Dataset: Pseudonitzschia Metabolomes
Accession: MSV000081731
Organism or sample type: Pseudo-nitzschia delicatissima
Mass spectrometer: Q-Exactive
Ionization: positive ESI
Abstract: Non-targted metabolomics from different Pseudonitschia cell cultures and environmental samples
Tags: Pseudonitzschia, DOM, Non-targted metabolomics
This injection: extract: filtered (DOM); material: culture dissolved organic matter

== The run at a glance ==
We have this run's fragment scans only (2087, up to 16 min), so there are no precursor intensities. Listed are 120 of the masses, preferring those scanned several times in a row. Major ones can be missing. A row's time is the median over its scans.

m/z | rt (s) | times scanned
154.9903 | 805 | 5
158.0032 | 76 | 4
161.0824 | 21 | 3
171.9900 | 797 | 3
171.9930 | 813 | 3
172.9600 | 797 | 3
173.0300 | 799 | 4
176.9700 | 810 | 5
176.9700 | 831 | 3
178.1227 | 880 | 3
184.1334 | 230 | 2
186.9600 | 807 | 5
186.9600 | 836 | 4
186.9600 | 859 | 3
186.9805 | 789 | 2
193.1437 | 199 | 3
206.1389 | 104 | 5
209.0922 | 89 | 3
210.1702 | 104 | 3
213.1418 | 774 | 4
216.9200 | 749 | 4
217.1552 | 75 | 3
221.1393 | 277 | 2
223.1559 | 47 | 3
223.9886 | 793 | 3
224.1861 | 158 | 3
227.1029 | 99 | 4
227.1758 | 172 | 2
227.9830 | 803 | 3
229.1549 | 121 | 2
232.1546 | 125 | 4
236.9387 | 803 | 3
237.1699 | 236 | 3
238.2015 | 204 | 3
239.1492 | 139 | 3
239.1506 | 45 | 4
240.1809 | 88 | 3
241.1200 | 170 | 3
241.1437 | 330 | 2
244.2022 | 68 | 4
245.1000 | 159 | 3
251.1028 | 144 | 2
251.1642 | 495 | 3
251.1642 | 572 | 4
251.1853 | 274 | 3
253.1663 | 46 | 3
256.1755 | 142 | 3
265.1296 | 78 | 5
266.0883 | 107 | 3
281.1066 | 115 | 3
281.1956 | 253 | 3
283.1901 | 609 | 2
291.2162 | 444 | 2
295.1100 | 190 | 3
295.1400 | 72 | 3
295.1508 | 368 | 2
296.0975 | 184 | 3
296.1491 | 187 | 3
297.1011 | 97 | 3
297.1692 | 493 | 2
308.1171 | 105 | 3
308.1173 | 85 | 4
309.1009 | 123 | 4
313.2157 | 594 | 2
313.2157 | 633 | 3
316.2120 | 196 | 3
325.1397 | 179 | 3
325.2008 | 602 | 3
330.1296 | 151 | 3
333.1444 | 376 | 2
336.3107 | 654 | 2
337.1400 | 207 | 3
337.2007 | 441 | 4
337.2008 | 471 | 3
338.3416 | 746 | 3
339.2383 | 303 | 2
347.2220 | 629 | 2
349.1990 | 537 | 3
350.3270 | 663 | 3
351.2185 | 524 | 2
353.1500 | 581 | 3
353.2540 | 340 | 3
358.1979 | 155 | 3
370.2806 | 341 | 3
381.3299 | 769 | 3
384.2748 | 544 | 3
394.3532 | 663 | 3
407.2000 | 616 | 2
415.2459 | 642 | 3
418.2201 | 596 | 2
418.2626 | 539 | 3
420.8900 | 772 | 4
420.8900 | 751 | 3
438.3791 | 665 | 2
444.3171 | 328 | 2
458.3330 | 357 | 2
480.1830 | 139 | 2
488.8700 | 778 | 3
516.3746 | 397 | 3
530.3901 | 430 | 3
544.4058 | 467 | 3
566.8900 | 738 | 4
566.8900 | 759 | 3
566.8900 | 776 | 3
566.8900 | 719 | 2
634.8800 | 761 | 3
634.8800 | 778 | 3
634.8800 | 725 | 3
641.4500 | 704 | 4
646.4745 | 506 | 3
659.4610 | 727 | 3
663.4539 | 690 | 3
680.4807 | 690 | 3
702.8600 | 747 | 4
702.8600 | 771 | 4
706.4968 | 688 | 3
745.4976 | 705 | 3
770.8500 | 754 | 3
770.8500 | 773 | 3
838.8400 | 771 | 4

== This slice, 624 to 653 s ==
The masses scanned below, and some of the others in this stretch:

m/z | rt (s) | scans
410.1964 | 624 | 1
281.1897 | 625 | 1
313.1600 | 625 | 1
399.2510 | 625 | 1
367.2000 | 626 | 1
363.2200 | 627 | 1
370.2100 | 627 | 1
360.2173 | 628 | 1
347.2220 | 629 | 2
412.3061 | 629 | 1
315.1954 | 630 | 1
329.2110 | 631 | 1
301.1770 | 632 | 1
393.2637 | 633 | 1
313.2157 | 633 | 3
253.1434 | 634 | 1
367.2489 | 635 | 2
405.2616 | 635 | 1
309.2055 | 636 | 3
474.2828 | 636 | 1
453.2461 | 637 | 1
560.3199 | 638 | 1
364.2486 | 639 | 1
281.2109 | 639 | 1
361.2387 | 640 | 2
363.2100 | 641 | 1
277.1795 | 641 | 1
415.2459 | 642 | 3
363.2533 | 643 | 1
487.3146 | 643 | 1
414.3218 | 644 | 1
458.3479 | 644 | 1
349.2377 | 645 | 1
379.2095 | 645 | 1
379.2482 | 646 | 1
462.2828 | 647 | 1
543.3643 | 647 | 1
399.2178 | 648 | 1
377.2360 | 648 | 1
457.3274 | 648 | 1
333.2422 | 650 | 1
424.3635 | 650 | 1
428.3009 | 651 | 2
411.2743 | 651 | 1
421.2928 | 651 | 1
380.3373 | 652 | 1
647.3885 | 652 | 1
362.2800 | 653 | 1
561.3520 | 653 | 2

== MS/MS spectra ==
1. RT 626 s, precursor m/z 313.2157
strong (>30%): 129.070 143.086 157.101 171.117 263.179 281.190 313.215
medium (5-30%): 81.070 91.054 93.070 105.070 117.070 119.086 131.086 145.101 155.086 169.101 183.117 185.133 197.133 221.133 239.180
Ion formula C21H29O2+; adduct and structure open.
Fragment ions: 81.070: C6H9+ | 91.054: C7H7+ | 93.070: C7H9+ | 105.070: C8H9+ | 117.070: C9H9+ | 119.086: C9H11+ | 129.070: C10H9+ | 131.086: C10H11+ | 143.086: C11H11+ | 145.101: C11H13+ | 155.086: C12H11+ | 157.101: C12H13+ | 169.101: C13H13+ | 171.117: C13H15+ | 183.117: C14H15+ | 185.133: C14H17+ | 197.133: C15H17+ | 239.180: C18H23+ (C3H6O2 lost) | 263.179: C20H23+ | 281.190: C20H25O+ (CH4O lost) | 313.215: precursor

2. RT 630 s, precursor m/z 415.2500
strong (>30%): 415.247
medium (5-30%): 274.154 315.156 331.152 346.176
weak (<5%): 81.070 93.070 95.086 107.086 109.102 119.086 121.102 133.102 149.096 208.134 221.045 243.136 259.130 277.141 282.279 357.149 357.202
Small ions: 133.102 C10H13+, 121.102 C9H13+, 119.086 C9H11+, 109.102 C8H13+, 107.086 C8H11+, 95.086 C7H11+, 93.070 C7H9+, 81.070 C6H9+. Formula: undetermined. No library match.

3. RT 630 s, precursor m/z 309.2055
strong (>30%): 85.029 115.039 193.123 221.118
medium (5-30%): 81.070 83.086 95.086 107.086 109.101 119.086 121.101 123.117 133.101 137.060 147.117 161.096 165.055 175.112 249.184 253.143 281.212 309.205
C18H29O4+; most likely C18H28O4 as [M+H]+. No structure assigned.
Fragment ions: 81.070: C6H9+ | 83.086: C6H11+ | 85.029: C4H5O2+ | 95.086: C7H11+ | 107.086: C8H11+ | 109.101: C8H13+ | 115.039: C5H7O3+ | 119.086: C9H11+ | 121.101: C9H13+ | 123.117: C9H15+ | 133.101: C10H13+ | 137.060: C8H9O2+ | 147.117: C11H15+ | 161.096: C11H13O+ | 165.055: C9H9O3+ | 175.112: C12H15O+ | 193.123: C12H17O2+ | 221.118: C13H17O3+ (C5H12O lost) | 249.184: C16H25O2+ (C2H4O2 lost) | 253.143: C14H21O4+ (C4H8 lost) | 281.212: C17H29O3+ (CO lost) | 309.205: precursor

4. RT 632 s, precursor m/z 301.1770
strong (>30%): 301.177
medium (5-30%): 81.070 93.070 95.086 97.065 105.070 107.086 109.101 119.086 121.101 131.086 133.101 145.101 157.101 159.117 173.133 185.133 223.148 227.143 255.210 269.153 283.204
Ion formula probably C17H26NaO3+.
Fragment ions: 81.070: C6H9+ | 93.070: C7H9+ | 95.086: C7H11+ | 97.065: C6H9O+ | 105.070: C8H9+ | 107.086: C8H11+ | 109.101: C8H13+ | 119.086: C9H11+ | 121.101: C9H13+ | 131.086: C10H11+ | 133.101: C10H13+ | 145.101: C11H13+ | 157.101: C12H13+ | 159.117: C12H15+ | 173.133: C13H17+ | 185.133: C14H17+ | 223.148: C17H19+ | 227.143: C16H19O+ | 301.177: precursor

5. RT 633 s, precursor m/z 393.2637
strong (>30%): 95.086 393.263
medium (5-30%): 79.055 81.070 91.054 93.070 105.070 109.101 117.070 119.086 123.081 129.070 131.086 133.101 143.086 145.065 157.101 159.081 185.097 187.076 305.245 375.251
Ion formula C23H37O5+; adduct and structure open.
Fragment ions: 79.055: C6H7+ | 81.070: C6H9+ | 91.054: C7H7+ | 93.070: C7H9+ | 95.086: C7H11+ | 105.070: C8H9+ | 109.101: C8H13+ | 117.070: C9H9+ | 119.086: C9H11+ | 123.081: C8H11O+ | 129.070: C10H9+ | 131.086: C10H11+ | 133.101: C10H13+ | 143.086: C11H11+ | 145.065: C10H9O+ | 157.101: C12H13+ | 159.081: C11H11O+ | 185.097: C13H13O+ | 187.076: C12H11O2+ | 393.263: precursor

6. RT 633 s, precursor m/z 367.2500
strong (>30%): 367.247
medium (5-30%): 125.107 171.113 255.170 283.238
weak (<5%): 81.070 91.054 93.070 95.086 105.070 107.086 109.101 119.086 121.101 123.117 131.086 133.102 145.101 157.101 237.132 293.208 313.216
Small ions: 157.101 C12H13+, 145.101 C11H13+, 133.102 C10H13+, 131.086 C10H11+, 125.107 C7H13N2+, 123.117 C9H15+, 121.101 C9H13+, 119.086 C9H11+, 109.101 C8H13+, 107.086 C8H11+, 105.070 C8H9+, 95.086 C7H11+, 93.070 C7H9+, 91.054 C7H7+, 81.070 C6H9+. Formula: undetermined. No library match.

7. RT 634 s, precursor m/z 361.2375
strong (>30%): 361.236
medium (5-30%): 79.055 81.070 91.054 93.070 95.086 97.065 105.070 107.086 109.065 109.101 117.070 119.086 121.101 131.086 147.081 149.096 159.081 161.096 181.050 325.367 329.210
Formula candidates: C22H33O4+, score 0.89. Assuming C22H33O4+: fragments: 329.210 C21H29O3+, 181.050 C9H9O4+, 161.096 C11H13O+, 159.081 C11H11O+, 149.096 C10H13O+, 147.081 C10H11O+, 131.086 C10H11+, 121.101 C9H13+, 119.086 C9H11+, 117.070 C9H9+, 109.101 C8H13+, 109.065 C7H9O+, 107.086 C8H11+, 105.070 C8H9+, 97.065 C6H9O+, 95.086 C7H11+, 93.070 C7H9+, 91.054 C7H7+, 81.070 C6H9+, 79.055 C6H7+. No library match.

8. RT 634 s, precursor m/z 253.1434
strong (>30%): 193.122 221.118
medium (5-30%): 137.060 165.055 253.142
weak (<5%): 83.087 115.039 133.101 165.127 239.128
C14H21O4+; most likely C14H20O4 as [M+H]+. No structure assigned.
Fragment ions: 115.039: C5H7O3+ | 133.101: C10H13+ | 137.060: C8H9O2+ | 165.055: C9H9O3+ (C5H12O lost) | 193.122: C12H17O2+ (C2H4O2 lost) | 221.118: C13H17O3+ (CH4O lost) | 253.142: precursor
Chance of each structure for C14H20O4 [M+H]+: 9% COC(=O)CCC(=O)C1=C(C)C(=O)CCC1(C)C (in silico) | 7% COC(=O)C1(C)CC2C(=O)CC1(C)C(=O)C2(C)C | 84% other

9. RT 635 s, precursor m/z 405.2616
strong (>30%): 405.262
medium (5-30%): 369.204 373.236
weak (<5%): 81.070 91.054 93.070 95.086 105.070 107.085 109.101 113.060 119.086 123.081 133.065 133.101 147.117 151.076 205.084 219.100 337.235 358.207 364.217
Ion formula probably C22H38NaO5+.
Fragment ions: 81.070: C6H9+ | 91.054: C7H7+ | 93.070: C7H9+ | 95.086: C7H11+ | 105.070: C8H9+ | 107.085: C8H11+ | 109.101: C8H13+ | 113.060: C6H9O2+ | 119.086: C9H11+ | 123.081: C8H11O+ | 133.065: C9H9O+ | 133.101: C10H13+ | 147.117: C11H15+ | 151.076: C9H11O2+ | 205.084: C10H14NaO3+ | 219.100: C11H16NaO3+ | 337.235: C18H34NaO4+ (C4H4O lost) | 373.236: C21H34NaO4+ (CH4O lost) | 405.262: precursor

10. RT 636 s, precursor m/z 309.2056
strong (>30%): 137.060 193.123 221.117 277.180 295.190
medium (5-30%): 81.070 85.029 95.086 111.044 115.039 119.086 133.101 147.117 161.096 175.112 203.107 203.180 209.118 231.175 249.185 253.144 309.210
Ion formula C18H29O4+; adduct and structure open.
Fragment ions: 81.070: C6H9+ | 85.029: C4H5O2+ | 95.086: C7H11+ | 111.044: C6H7O2+ | 115.039: C5H7O3+ | 119.086: C9H11+ | 133.101: C10H13+ | 137.060: C8H9O2+ | 147.117: C11H15+ | 161.096: C11H13O+ | 175.112: C12H15O+ | 193.123: C12H17O2+ | 203.180: C15H23+ | 209.118: C12H17O3+ | 221.117: C13H17O3+ (C5H12O lost) | 231.175: C16H23O+ (C2H6O3 lost) | 249.185: C16H25O2+ (C2H4O2 lost) | 253.144: C14H21O4+ (C4H8 lost) | 277.180: C17H25O3+ (CH4O lost) | 295.190: C17H27O4+ (CH2 lost) | 309.210: precursor

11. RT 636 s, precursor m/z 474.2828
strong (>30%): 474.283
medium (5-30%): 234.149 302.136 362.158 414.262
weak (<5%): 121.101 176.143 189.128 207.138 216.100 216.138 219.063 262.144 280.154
C25H41NNaO6+; most likely C25H41NO6 as [M+Na]+. No structure assigned.
Fragment ions: 121.101: C9H13+ | 176.143: C12H18N+ | 189.128: C13H17O+ | 207.138: C13H19O2+ | 216.100: C11H15NNaO2+ | 216.138: C14H18NO+ | 219.063: C10H12NaO4+ | 234.149: C14H20NO2+ | 262.144: C15H20NO3+ | 280.154: C15H22NO4+ | 302.136: C15H21NNaO4+ | 362.158: C17H25NNaO6+ | 414.262: C23H37NNaO4+ (C2H4O2 lost) | 474.283: precursor

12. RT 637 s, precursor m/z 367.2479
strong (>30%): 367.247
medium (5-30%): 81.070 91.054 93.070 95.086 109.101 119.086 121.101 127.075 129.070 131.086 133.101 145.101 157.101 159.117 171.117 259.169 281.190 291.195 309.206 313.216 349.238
Ion formula C21H35O5+; adduct and structure open.
Fragment ions: 81.070: C6H9+ | 91.054: C7H7+ | 93.070: C7H9+ | 95.086: C7H11+ | 109.101: C8H13+ | 119.086: C9H11+ | 121.101: C9H13+ | 127.075: C7H11O2+ | 129.070: C10H9+ | 131.086: C10H11+ | 133.101: C10H13+ | 145.101: C11H13+ | 157.101: C12H13+ | 159.117: C12H15+ | 171.117: C13H15+ | 281.190: C20H25O+ | 291.195: C18H27O3+ (C3H8O2 lost) | 309.206: C18H29O4+ (C3H6O lost) | 313.216: C21H29O2+ (3 H2O lost) | 349.238: C21H33O4+ (H2O lost) | 367.247: precursor

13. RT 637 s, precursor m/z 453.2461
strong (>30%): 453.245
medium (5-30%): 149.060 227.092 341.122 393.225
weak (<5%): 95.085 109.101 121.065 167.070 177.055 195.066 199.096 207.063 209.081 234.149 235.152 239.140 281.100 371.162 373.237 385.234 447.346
Ion formula probably C22H38NaO8+.
Fragment ions: 95.085: C7H11+ | 109.101: C8H13+ | 121.065: C8H9O+ | 149.060: C9H9O2+ | 167.070: C9H11O3+ | 177.055: C10H9O3+ | 195.066: C10H11O4+ | 199.096: C10H15O4+ | 207.063: C9H12NaO4+ | 209.081: C11H13O4+ | 227.092: C11H15O5+ | 281.100: C12H18NaO6+ | 341.122: C14H22NaO8+ | 373.237: C21H34NaO4+ (CH4O4 lost) | 393.225: C20H34NaO6+ (C2H4O2 lost) | 453.245: precursor

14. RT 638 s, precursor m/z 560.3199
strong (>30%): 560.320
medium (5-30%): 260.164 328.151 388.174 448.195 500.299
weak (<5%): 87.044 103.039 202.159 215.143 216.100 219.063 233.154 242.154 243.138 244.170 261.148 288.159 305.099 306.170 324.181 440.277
C29H47NNaO8+; most likely C29H47NO8 as [M+Na]+. No structure assigned.
Fragment ions: 87.044: C4H7O2+ | 103.039: C4H7O3+ | 202.159: C14H20N+ | 215.143: C15H19O+ | 216.100: C11H15NNaO2+ | 219.063: C10H12NaO4+ | 233.154: C15H21O2+ | 242.154: C16H20NO+ | 243.138: C16H19O2+ | 244.170: C16H22NO+ | 260.164: C16H22NO2+ | 261.148: C16H21O3+ | 288.159: C17H22NO3+ | 305.099: C14H18NaO6+ | 306.170: C17H24NO4+ | 324.181: C17H26NO5+ | 328.151: C17H23NNaO4+ | 388.174: C19H27NNaO6+ | 440.277: C25H39NNaO4+ | 448.195: C21H31NNaO8+ | 500.299: C27H43NNaO6+ (C2H4O2 lost) | 560.320: precursor

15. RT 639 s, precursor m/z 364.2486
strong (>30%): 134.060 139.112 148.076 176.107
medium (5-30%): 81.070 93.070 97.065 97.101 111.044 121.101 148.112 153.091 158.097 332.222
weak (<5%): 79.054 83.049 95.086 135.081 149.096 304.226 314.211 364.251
Ion formula C21H34NO4+; adduct and structure open.
Fragment ions: 79.054: C6H7+ | 81.070: C6H9+ | 93.070: C7H9+ | 95.086: C7H11+ | 97.065: C6H9O+ | 97.101: C7H13+ | 111.044: C6H7O2+ | 121.101: C9H13+ | 134.060: C8H8NO+ | 135.081: C9H11O+ | 139.112: C9H15O+ | 148.076: C9H10NO+ | 148.112: C10H14N+ | 149.096: C10H13O+ | 153.091: C9H13O2+ | 158.097: C11H12N+ | 176.107: C11H14NO+ | 314.211: C20H28NO2+ | 332.222: C20H30NO3+ (CH4O lost) | 364.251: precursor

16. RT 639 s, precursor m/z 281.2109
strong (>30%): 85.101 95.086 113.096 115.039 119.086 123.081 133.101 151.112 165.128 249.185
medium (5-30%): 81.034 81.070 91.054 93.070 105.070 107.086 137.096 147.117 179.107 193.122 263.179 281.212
C17H29O3+; most likely C17H28O3 as [M+H]+. No structure assigned. Class: Fatty Acyls.
Fragment ions: 81.034: C5H5O+ | 81.070: C6H9+ | 85.101: C6H13+ | 91.054: C7H7+ | 93.070: C7H9+ | 95.086: C7H11+ | 105.070: C8H9+ | 107.086: C8H11+ | 113.096: C7H13O+ | 115.039: C5H7O3+ | 119.086: C9H11+ | 123.081: C8H11O+ | 133.101: C10H13+ | 137.096: C9H13O+ | 147.117: C11H15+ | 151.112: C10H15O+ | 165.128: C11H17O+ | 179.107: C11H15O2+ | 193.122: C12H17O2+ (C5H12O lost) | 249.185: C16H25O2+ (CH4O lost) | 281.212: precursor

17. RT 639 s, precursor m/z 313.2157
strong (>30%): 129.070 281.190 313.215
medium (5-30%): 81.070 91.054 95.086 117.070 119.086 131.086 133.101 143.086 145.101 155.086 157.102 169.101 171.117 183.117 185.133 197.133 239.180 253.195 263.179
Ion formula C21H29O2+; adduct and structure open.
Fragment ions: 81.070: C6H9+ | 91.054: C7H7+ | 95.086: C7H11+ | 117.070: C9H9+ | 119.086: C9H11+ | 129.070: C10H9+ | 131.086: C10H11+ | 133.101: C10H13+ | 143.086: C11H11+ | 145.101: C11H13+ | 155.086: C12H11+ | 157.102: C12H13+ | 169.101: C13H13+ | 171.117: C13H15+ | 183.117: C14H15+ | 185.133: C14H17+ | 197.133: C15H17+ | 239.180: C18H23+ (C3H6O2 lost) | 253.195: C19H25+ (C2H4O2 lost) | 263.179: C20H23+ | 281.190: C20H25O+ (CH4O lost) | 313.215: precursor

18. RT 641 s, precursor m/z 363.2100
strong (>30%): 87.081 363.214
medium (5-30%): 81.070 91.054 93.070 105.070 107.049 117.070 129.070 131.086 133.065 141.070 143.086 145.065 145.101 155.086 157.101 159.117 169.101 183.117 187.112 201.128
Small ions: 169.101 C13H13+, 159.117 C12H15+, 157.101 C12H13+, 155.086 C12H11+, 145.101 C11H13+, 143.086 C11H11+, 141.070 C11H9+, 131.086 C10H11+, 129.070 C10H9+, 117.070 C9H9+, 107.049 C7H7O+, 105.070 C8H9+, 93.070 C7H9+, 91.054 C7H7+, 87.081 C5H11O+, 81.070 C6H9+. Formula: undetermined. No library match.

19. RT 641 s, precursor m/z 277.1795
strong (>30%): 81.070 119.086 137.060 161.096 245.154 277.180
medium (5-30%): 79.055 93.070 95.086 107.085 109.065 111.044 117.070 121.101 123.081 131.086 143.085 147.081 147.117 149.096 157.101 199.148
Ion formula C17H25O3+; adduct and structure open.
Fragment ions: 79.055: C6H7+ | 81.070: C6H9+ | 93.070: C7H9+ | 95.086: C7H11+ | 107.085: C8H11+ | 109.065: C7H9O+ | 111.044: C6H7O2+ | 117.070: C9H9+ | 119.086: C9H11+ | 121.101: C9H13+ | 123.081: C8H11O+ | 131.086: C10H11+ | 137.060: C8H9O2+ | 143.085: C11H11+ | 147.081: C10H11O+ | 147.117: C11H15+ | 149.096: C10H13O+ | 157.101: C12H13+ | 161.096: C11H13O+ | 199.148: C15H19+ (C2H6O3 lost) | 245.154: C16H21O2+ (CH4O lost) | 277.180: precursor

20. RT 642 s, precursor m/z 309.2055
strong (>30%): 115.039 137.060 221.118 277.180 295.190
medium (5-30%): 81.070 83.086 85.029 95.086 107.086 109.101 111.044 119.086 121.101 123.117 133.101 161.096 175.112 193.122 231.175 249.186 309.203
C18H29O4+; most likely C18H28O4 as [M+H]+. No structure assigned.
Fragment ions: 81.070: C6H9+ | 83.086: C6H11+ | 85.029: C4H5O2+ | 95.086: C7H11+ | 107.086: C8H11+ | 109.101: C8H13+ | 111.044: C6H7O2+ | 115.039: C5H7O3+ | 119.086: C9H11+ | 121.101: C9H13+ | 123.117: C9H15+ | 133.101: C10H13+ | 137.060: C8H9O2+ | 161.096: C11H13O+ | 175.112: C12H15O+ | 193.122: C12H17O2+ | 221.118: C13H17O3+ (C5H12O lost) | 231.175: C16H23O+ (C2H6O3 lost) | 249.186: C16H25O2+ (C2H4O2 lost) | 277.180: C17H25O3+ (CH4O lost) | 295.190: C17H27O4+ (CH2 lost)

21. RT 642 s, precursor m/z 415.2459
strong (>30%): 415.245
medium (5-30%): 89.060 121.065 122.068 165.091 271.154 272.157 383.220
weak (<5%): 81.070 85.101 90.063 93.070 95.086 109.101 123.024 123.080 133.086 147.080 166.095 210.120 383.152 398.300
Ion formula probably C23H36NaO5+. This ion alone may not settle the call.
Fragment ions: 81.070: C6H9+ | 85.101: C6H13+ | 93.070: C7H9+ | 95.086: C7H11+ | 109.101: C8H13+ | 121.065: C8H9O+ | 123.080: C8H11O+ | 147.080: C10H11O+ | 165.091: C10H13O2+ | 271.154: C14H23O5+ | 383.220: C22H32NaO4+ (CH4O lost) | 415.245: precursor

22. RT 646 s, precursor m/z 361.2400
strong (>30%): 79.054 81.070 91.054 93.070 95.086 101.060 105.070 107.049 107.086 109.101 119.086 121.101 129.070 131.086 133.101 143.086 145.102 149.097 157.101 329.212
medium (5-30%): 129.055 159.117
Small ions: 159.117 C12H15+, 157.101 C12H13+, 149.097 C10H13O+, 145.102 C11H13+, 143.086 C11H11+, 133.101 C10H13+, 131.086 C10H11+, 129.070 C10H9+, 129.055 C6H9O3+, 121.101 C9H13+, 119.086 C9H11+, 109.101 C8H13+, 107.086 C8H11+, 107.049 C7H7O+, 105.070 C8H9+, 101.060 C5H9O2+, 95.086 C7H11+, 93.070 C7H9+, 91.054 C7H7+, 81.070 C6H9+, 79.054 C6H7+. Formula candidates: C19H37O4S+, score 0.28. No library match.

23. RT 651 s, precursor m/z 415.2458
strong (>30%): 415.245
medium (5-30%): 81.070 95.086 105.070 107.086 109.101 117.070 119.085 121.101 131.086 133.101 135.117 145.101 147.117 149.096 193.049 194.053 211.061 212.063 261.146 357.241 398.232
Ion formula probably C23H36NaO5+.
Fragment ions: 81.070: C6H9+ | 95.086: C7H11+ | 105.070: C8H9+ | 107.086: C8H11+ | 109.101: C8H13+ | 117.070: C9H9+ | 119.085: C9H11+ | 121.101: C9H13+ | 131.086: C10H11+ | 133.101: C10H13+ | 135.117: C10H15+ | 145.101: C11H13+ | 147.117: C11H15+ | 149.096: C10H13O+ | 193.049: C10H9O4+ | 211.061: C10H11O5+ | 261.146: C14H22NaO3+ | 357.241: C21H34NaO3+ (C2H2O2 lost) | 415.245: precursor

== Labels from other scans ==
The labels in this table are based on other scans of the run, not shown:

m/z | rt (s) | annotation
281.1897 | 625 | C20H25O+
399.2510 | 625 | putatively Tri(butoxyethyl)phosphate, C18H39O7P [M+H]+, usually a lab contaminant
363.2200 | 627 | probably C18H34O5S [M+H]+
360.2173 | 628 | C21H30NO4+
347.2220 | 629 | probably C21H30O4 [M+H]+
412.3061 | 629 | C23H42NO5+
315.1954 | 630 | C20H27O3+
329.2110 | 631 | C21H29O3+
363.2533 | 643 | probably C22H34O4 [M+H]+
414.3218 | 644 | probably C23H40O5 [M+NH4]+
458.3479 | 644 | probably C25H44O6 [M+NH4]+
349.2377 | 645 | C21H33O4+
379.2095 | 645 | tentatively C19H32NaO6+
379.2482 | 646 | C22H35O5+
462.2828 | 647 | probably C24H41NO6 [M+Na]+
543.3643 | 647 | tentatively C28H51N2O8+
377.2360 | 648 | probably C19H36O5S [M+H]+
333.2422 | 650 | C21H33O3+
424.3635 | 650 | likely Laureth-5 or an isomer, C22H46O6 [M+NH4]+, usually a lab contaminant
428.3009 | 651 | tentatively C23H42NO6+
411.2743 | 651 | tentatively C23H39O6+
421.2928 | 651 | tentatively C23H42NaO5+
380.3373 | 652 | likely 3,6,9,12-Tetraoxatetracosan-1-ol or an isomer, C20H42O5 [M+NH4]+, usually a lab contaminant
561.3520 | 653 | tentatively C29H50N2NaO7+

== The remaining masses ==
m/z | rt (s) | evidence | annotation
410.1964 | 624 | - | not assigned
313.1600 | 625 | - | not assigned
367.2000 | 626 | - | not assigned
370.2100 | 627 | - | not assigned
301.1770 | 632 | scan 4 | tentatively C17H26NaO3+
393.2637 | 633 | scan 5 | C23H37O5+
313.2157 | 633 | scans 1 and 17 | C21H29O2+
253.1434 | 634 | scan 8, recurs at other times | probably C14H20O4 [M+H]+ (perhaps background, or a peak's tail)
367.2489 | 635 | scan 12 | C21H35O5+
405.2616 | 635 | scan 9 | tentatively C22H38NaO5+
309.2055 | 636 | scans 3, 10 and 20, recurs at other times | probably C18H28O4 [M+H]+ (perhaps background, or a peak's tail)
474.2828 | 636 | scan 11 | probably C25H41NO6 [M+Na]+
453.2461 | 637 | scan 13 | tentatively C22H38NaO8+
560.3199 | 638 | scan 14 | probably C29H47NO8 [M+Na]+
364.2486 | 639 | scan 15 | C21H34NO4+
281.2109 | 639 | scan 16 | probably C17H28O3 [M+H]+
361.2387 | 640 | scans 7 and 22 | not assigned
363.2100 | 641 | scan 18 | not assigned
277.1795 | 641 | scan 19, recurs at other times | C17H25O3+ (perhaps background, or a peak's tail)
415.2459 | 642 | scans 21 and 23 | tentatively C23H36NaO5+
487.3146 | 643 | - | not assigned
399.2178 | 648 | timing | probably [M+Na]+ of the molecule that gives 377.2360 (C19H36O5S)
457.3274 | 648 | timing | probably [M+NH4]+ of the molecule that gives 462.2828 (C24H41NO6)
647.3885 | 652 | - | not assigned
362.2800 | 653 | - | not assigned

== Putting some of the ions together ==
- At 647 s, 2 masses probably come from one molecule, C24H41NO6: 462.2828 [M+Na]+ and 457.3274 [M+NH4]+.
- At 648 s, 2 masses probably come from one molecule, C19H36O5S: 377.2360 [M+H]+ and 399.2178 [M+Na]+.